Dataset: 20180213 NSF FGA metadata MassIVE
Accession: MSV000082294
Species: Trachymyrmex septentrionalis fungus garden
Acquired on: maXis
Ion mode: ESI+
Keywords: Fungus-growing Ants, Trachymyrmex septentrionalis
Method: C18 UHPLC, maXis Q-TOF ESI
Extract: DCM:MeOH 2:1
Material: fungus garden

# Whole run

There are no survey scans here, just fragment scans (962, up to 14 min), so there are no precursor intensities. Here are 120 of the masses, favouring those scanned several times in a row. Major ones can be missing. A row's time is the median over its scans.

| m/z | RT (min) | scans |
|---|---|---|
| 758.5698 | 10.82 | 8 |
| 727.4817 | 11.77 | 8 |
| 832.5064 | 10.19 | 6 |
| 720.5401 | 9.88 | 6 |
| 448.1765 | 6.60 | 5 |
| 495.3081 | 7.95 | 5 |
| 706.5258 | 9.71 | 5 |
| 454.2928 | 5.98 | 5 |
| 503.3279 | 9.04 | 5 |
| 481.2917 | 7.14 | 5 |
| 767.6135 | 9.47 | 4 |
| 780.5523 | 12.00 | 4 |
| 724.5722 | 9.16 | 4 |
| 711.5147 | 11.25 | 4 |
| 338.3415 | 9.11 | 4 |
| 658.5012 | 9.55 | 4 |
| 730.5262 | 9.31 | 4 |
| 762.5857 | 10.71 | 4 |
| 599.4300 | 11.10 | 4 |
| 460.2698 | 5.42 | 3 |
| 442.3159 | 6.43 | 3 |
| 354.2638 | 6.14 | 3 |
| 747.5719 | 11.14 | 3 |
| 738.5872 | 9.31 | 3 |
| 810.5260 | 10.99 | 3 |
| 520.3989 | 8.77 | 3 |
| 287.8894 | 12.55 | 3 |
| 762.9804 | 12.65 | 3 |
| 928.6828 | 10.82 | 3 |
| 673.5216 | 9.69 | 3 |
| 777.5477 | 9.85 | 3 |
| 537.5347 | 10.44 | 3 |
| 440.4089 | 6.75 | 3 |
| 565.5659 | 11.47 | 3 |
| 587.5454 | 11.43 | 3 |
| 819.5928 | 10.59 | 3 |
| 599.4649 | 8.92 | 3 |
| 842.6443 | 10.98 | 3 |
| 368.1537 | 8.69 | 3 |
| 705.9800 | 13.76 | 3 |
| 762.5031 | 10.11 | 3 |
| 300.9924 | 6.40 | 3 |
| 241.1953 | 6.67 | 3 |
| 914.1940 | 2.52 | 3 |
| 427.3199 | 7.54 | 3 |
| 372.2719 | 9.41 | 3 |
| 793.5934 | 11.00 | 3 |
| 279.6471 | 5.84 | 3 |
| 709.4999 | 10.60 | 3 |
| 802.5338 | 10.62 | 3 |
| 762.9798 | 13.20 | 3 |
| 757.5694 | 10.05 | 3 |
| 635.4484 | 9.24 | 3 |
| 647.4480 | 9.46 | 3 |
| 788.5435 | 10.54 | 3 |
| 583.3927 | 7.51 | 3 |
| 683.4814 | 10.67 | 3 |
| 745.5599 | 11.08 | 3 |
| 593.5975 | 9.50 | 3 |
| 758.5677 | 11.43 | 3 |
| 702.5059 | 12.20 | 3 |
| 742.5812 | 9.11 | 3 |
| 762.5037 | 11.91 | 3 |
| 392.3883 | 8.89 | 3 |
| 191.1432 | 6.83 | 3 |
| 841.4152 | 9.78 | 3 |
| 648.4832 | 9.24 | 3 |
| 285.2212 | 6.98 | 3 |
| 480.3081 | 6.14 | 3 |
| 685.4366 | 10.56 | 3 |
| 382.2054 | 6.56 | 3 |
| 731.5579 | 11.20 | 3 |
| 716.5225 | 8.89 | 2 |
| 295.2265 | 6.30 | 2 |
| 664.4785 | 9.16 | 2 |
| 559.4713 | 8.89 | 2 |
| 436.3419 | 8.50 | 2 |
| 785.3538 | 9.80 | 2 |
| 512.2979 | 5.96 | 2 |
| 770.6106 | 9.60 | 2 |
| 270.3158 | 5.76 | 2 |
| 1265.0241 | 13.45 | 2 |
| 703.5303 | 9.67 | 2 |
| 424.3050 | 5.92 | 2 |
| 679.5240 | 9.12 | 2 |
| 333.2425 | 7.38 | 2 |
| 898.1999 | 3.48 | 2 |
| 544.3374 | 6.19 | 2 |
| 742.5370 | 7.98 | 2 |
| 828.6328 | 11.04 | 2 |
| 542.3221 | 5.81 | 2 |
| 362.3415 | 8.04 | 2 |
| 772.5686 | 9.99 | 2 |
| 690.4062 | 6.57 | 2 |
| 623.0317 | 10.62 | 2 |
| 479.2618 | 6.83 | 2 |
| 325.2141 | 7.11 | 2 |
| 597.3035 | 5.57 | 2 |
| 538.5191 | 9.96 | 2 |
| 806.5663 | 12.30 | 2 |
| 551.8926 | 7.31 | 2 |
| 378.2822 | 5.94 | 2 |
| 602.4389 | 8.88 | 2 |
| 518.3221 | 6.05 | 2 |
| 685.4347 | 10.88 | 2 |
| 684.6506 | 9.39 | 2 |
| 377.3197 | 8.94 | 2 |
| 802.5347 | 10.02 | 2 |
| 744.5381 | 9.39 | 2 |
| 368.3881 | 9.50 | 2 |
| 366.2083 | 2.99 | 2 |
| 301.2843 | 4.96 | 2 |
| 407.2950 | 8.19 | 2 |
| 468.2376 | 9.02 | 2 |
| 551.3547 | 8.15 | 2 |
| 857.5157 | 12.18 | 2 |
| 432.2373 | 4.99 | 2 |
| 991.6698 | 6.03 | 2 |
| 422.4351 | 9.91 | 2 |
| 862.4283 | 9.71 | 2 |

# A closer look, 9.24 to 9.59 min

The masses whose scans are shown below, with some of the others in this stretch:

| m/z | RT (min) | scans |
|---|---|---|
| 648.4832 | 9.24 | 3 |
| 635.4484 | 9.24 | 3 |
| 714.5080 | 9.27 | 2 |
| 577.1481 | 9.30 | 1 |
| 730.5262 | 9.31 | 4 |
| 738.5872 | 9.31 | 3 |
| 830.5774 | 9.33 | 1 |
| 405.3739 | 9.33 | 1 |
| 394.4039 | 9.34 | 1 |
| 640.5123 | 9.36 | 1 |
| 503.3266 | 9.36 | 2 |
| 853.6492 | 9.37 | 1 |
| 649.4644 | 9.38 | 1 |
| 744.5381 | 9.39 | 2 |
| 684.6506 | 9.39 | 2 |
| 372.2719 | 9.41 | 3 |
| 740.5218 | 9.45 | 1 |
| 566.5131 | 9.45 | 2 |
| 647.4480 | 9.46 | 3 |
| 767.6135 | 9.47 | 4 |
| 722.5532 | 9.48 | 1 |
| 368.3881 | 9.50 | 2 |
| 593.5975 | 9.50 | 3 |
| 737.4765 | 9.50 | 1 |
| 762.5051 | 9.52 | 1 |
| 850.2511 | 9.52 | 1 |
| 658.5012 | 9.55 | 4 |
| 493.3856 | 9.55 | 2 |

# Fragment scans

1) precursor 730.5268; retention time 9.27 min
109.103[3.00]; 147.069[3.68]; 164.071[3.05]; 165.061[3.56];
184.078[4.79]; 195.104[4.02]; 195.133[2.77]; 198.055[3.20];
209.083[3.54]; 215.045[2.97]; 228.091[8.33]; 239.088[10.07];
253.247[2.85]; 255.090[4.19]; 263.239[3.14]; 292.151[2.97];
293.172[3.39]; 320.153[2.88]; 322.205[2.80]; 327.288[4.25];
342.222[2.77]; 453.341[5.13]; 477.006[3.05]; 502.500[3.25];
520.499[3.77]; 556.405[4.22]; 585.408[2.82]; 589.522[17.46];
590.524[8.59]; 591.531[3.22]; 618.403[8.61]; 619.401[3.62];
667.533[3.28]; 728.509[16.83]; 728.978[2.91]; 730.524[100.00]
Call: Tentative composition C44H68N5O4+.
Peaks:
  730.524 C44H68N5O4+ (precursor)
  618.403 C36H52N5O4+
  589.522 C39H65N4+
  453.341 C24H45N4O4+
  342.222 C25H28N+
  327.288 C20H39O3+
  322.205 C19H24N5+
  255.090 C18H11N2+
  215.045 C11H7N2O3+
  209.083 C12H9N4+
  198.055 C12H8NO2+
  195.133 C7H19N2O4+
  164.071 C9H10NO2+
Structure candidates for C44H67N5O4 [M+H]+, most likely first:
  Ibrexafungerp, CC(C)C(C)C1(C)CCC2(C)C3CCC4C5(COCC4(C)C(OCC(C)(N)C(C)(C)C)C(n4ncnc4-c4ccncc4)C5)C3=CCC2(C)C1C(=O)O, p=46%
  not listed, p=54%

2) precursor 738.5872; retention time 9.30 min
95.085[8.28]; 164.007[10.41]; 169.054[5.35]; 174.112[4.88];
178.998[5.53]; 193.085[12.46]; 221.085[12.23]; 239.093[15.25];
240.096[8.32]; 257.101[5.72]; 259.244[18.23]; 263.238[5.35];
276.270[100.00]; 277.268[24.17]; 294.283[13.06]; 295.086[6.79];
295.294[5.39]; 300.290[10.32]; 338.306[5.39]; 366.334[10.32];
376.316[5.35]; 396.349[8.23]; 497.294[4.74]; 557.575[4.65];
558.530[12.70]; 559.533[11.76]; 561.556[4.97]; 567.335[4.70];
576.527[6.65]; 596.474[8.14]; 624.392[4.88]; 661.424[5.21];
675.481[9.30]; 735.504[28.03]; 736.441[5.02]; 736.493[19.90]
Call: Likely the lipid HexCer 37:3;O2 (C43H79NO8, [M+H]+).
Peaks:
  561.556 C38H73O2+
  396.349 C24H46NO3+
  366.334 C23H44NO2+
  338.306 C21H40NO2+
  300.290 C18H38NO2+
  276.270 C19H34N+
  263.238 C18H31O+
  257.101 C12H17O6+
  193.085 C11H13O3+
  174.112 C8H16NO3+
  95.085 C7H11+

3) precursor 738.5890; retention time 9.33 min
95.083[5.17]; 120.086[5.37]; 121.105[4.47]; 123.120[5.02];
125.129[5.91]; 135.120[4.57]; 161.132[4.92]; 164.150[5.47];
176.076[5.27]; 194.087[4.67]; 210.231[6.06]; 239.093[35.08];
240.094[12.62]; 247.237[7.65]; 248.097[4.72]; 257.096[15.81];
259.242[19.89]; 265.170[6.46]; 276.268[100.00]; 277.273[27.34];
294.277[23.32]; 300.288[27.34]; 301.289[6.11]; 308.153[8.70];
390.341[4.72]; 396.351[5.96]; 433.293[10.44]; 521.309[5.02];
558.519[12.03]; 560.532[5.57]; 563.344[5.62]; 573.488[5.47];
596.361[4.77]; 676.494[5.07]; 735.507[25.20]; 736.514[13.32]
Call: Likely the lipid HexCer 37:3;O2 (C43H79NO8, [M+H]+).
Peaks:
  573.488 C37H65O4+
  300.288 C18H38NO2+
  294.277 C19H36NO+
  276.268 C19H34N+
  259.242 C19H31+
  257.096 C19H13O+
  239.093 C12H15O5+
  161.132 C12H17+

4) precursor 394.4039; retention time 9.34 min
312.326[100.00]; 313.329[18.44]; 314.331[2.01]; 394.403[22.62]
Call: C26H52NO+; most likely C26H51NO as [M+H]+. No structure assigned.
Peaks:
  394.403 C26H52NO+ (precursor)
  312.326 C20H42NO+ loss of C6H10
Structure candidates for C26H51NO [M+H]+, most likely first:
  CCCCCCCCCCCCCCCCCCCC(=O)NC1CCCCC1 (in silico), p=17%
  not listed, p=83%

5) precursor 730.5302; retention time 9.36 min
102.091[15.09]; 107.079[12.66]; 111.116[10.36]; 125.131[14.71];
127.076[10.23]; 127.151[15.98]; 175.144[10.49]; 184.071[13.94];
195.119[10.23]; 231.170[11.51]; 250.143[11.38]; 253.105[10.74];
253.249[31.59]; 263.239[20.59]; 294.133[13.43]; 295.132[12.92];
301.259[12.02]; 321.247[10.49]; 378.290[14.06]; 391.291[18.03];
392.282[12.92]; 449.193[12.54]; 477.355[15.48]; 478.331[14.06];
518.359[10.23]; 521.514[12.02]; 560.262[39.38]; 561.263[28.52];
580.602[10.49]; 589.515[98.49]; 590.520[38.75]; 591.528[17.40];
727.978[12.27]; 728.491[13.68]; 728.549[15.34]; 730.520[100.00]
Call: Losses from the precursor: C2H8NO4P to 589.515. Small ions: 127.076 C7H11O2+, 125.131 C9H17+, 111.116 C8H15+.

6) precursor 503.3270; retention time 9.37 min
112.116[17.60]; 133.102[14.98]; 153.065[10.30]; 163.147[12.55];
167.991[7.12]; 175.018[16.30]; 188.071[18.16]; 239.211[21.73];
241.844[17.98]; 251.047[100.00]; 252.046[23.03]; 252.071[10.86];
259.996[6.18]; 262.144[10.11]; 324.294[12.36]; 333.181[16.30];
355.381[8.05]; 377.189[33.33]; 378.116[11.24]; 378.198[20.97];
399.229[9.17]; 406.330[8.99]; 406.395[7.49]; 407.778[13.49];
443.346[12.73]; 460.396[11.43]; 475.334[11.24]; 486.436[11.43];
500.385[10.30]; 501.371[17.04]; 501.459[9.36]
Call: Tentative composition C30H48O4P+.
Peaks:
  475.334 C29H48O3P+ loss of CO
  377.189 C21H30O4P+
  163.147 C12H19+
  133.102 C10H13+
Structure candidates for C30H47O4P [M+H]+, most likely first:
  bis(4-nonylphenyl) hydrogen phosphate, CCCCCCCCCc1ccc(OP(=O)(O)Oc2ccc(CCCCCCCCC)cc2)cc1, p=38%
  dinonyl (2-phenylphenyl) phosphate, CCCCCCCCCOP(=O)(OCCCCCCCCC)Oc1ccccc1-c1ccccc1, p=6%
  2-heptylundecyl diphenyl phosphate, CCCCCCCCCC(CCCCCCC)COP(=O)(Oc1ccccc1)Oc1ccccc1, p=4%
  not listed, p=52%

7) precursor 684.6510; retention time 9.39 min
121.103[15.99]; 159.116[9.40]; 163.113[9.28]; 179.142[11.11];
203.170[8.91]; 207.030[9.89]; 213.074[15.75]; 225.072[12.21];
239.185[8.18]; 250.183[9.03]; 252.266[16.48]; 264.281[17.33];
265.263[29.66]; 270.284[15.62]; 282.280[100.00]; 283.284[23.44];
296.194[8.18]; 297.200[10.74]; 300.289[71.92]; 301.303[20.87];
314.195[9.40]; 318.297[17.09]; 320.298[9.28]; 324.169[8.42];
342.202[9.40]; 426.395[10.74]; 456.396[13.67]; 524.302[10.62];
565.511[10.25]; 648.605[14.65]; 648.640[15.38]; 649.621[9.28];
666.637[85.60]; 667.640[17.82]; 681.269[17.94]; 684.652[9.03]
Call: Likely the lipid Cer 42:0;O4 (C42H85NO5, [M+H]+).
Peaks:
  684.652 C42H86NO5+ (precursor)
  666.637 C42H84NO4+ loss of H2O
  426.395 C26H52NO3+
  318.297 C18H40NO3+
  300.289 C18H38NO2+
  282.280 C18H36NO+
  252.266 C17H34N+
  179.142 C12H19O+
  159.116 C12H15+

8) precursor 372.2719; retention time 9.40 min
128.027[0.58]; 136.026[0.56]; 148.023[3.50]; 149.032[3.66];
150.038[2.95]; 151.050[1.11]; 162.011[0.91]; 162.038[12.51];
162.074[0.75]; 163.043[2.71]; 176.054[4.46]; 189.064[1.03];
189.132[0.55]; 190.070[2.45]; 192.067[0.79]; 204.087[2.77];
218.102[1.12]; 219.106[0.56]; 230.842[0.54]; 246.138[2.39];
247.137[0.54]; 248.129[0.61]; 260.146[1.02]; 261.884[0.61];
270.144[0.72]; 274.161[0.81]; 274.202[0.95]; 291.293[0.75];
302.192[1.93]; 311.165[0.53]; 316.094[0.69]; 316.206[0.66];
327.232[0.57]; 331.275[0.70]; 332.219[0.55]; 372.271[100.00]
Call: Tentative composition C24H38NS+. A better scan would help confirm this.
Peaks:
  372.271 C24H38NS+ (precursor)
  302.192 C19H28NS+ loss of C5H10
  274.161 C17H24NS+ loss of C7H14
  260.146 C16H22NS+
  190.070 C11H12NS+
  176.054 C10H10NS+
  162.038 C9H8NS+
  150.038 C8H8NS+
Structure candidates, most likely first:
  2-[(Z)-heptadec-8-enyl]-1,3-benzothiazole, CCCCCCCCC=CCCCCCCCc1nc2ccccc2s1 as [M+H]+, p=11%
  1-dodecyl-3-(thiolan-1-ium-1-yl)indole, CCCCCCCCCCCCn1cc([S+]2CCCC2)c2ccccc21 as [M]+, p=8%
  not listed, p=81%

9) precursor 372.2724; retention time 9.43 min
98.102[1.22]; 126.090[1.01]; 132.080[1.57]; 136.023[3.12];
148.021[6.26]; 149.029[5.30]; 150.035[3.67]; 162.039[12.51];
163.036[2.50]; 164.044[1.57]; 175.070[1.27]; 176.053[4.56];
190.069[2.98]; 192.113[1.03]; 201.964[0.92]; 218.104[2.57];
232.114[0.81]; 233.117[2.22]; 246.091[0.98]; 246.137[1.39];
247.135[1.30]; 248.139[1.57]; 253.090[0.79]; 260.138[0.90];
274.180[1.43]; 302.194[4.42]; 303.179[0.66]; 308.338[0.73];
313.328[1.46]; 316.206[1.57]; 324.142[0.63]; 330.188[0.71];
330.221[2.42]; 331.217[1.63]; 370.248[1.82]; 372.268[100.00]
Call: Composition C24H38NS+; not identified further. A better scan would help confirm this.

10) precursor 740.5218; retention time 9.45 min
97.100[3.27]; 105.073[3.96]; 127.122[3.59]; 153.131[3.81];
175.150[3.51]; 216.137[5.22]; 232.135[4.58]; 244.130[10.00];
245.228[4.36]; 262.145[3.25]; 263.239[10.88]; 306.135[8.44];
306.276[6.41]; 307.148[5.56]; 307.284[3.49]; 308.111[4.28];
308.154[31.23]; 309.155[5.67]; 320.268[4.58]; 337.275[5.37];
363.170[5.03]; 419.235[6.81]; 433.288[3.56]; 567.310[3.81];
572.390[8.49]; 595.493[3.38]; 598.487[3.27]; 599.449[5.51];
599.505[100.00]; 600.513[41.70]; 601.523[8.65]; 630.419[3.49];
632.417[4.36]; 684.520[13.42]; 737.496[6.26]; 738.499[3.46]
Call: Level 3: PE 36:4 | C41H74NO8P | [M+H]+.
Peaks:
  599.505 C39H67O4+
  363.170 C20H28O4P+
  337.275 C21H37O3+
  307.148 C24H19+
  306.276 C20H36NO+
  306.135 C16H20NO5+
  244.130 C8H23NO5P+
  216.137 C14H18NO+

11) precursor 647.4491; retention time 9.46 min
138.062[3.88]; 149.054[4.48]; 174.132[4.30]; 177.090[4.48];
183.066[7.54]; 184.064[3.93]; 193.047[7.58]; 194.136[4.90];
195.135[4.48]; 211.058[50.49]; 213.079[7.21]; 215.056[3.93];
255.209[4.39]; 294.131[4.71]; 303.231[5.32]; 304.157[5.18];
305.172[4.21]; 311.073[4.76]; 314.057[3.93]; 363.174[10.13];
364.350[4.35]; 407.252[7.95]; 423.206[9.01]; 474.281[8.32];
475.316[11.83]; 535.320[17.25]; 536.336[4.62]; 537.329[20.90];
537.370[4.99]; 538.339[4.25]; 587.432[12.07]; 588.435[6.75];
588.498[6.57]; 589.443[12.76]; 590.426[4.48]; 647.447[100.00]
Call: C36H64NaO8+; most likely C36H64O8 as [M+Na]+. No structure assigned. A better scan would help confirm this.
Peaks:
  647.447 C36H64NaO8+ (precursor)
  535.320 C28H48NaO8+
  363.174 C18H28NaO6+
  215.056 C9H11O6+
  195.135 C10H20NaO2+
  183.066 C9H11O4+
  177.090 C11H13O2+

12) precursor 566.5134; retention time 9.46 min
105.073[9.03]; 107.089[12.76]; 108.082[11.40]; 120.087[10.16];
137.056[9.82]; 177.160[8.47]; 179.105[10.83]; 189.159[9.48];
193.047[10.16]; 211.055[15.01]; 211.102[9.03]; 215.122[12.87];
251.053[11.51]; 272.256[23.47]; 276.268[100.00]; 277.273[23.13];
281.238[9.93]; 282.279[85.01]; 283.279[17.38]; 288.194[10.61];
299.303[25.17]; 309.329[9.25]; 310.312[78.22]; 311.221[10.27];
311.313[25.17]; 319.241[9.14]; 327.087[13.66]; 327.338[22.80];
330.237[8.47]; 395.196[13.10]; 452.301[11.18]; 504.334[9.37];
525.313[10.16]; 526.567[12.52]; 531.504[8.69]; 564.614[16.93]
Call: Tentative composition C35H68NO4+.

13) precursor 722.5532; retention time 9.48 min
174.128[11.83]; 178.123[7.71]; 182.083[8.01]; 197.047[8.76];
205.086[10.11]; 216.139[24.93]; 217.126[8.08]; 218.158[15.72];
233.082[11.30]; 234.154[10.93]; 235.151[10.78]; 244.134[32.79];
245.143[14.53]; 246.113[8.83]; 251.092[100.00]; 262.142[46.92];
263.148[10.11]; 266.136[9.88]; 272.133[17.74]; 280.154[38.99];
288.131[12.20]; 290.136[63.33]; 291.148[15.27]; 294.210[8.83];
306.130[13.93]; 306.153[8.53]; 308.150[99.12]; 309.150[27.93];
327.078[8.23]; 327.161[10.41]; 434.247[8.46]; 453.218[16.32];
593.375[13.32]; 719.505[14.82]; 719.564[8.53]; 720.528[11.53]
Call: Small ions: 174.128 C12H16N+.

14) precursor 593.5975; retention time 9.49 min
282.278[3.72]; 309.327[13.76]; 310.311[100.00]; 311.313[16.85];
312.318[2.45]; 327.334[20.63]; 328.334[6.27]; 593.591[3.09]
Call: Likely CCCCCCCCCCCCCCCCCC(=O)NCCNC(=O)CCCCCCCCCCCCCCCCC or a close isomer (C38H76N2O2, [M+H]+). Class: Fatty Acyls.
Peaks:
  593.591 C38H77N2O2+ (precursor)
  327.334 C20H43N2O+
  310.311 C20H40NO+
  309.327 C20H41N2+

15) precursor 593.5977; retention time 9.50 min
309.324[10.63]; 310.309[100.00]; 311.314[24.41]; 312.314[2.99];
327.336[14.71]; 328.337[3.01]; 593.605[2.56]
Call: Likely CCCCCCCCCCCCCCCCCC(=O)NCCNC(=O)CCCCCCCCCCCCCCCCC or a close isomer (C38H76N2O2, [M+H]+). Class: Fatty Acyls.
Peaks:
  327.336 C20H43N2O+
  310.309 C20H40NO+
  309.324 C20H41N2+

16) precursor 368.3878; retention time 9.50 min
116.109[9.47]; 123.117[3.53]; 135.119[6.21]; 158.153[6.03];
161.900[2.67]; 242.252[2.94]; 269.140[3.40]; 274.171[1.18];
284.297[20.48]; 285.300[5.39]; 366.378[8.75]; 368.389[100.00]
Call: Composition C24H50NO+; not identified further.

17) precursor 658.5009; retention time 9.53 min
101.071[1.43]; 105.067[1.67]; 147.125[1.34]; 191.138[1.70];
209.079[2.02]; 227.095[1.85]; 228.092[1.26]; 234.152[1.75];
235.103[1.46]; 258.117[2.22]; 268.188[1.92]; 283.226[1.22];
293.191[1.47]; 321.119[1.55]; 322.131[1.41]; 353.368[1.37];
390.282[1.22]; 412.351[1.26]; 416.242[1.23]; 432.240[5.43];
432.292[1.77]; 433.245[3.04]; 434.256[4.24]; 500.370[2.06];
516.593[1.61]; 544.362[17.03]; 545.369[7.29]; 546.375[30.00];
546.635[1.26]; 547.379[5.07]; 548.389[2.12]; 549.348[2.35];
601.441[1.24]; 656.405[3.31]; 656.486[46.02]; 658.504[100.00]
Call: Candidate ion formulas, none certain: C40H68NO6+ 0.42.

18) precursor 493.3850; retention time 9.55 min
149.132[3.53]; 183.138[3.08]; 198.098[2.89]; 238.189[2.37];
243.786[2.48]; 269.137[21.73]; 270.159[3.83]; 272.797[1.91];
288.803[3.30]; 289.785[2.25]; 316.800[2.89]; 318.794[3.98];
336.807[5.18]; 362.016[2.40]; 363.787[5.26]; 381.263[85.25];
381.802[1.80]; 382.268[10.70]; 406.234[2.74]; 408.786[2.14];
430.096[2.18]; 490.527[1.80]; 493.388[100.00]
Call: C28H54NaO5+; most likely C28H54O5 as [M+Na]+. No structure assigned.
Peaks:
  493.388 C28H54NaO5+ (precursor)
  381.263 C20H38NaO5+
  149.132 C11H17+
Structure candidates for C28H54O5 [M+Na]+, most likely first:
  2-ethylhexyl 6-[6-(2-ethylhexoxy)-6-oxohexoxy]hexanoate, CCCCC(CC)COC(=O)CCCCCOCCCCCC(=O)OCC(CC)CCCC, p=21%
  CCCCC(CC)COC(=O)CC(OCC(CC)CCCC)C(=O)OCC(CC)CCCC (in silico), p=3%
  not listed, p=76%

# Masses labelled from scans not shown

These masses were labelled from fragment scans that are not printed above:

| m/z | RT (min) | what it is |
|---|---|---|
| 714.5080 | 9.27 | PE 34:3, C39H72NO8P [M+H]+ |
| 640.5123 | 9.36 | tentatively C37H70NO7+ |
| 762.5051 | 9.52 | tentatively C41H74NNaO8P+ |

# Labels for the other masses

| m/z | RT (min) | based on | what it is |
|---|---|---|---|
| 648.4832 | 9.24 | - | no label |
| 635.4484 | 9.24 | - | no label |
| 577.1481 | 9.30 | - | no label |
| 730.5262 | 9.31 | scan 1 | tentatively C44H68N5O4+ |
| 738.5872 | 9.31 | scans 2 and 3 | likely HexCer 37:3;O2, C43H79NO8 [M+H]+ |
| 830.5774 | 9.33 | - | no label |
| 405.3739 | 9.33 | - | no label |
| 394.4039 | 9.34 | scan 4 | probably C26H51NO [M+H]+ |
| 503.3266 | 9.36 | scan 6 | tentatively C30H48O4P+ |
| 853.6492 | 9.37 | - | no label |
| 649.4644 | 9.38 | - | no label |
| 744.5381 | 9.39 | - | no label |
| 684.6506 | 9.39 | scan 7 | likely Cer 42:0;O4, C42H85NO5 [M+H]+ |
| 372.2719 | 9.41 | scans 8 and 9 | tentatively C24H38NS+ |
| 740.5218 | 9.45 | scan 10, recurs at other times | PE 36:4, C41H74NO8P [M+H]+ (perhaps background, or a peak's tail) |
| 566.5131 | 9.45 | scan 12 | tentatively C35H68NO4+ |
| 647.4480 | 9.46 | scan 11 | probably C36H64O8 [M+Na]+ |
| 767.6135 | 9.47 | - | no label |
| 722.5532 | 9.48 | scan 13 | no label |
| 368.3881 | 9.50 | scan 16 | probably C24H50NO+ |
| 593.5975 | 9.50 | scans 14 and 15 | likely CCCCCCCCCCCCCCCCCC(=O)NCCNC(=O)CCCCCCCCCCCCCCCCC or an isomer, C38H76N2O2 [M+H]+, usually a lab contaminant |
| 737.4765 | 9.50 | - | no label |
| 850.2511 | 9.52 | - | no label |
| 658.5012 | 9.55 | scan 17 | no label |
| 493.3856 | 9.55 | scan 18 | probably C28H54O5 [M+Na]+ |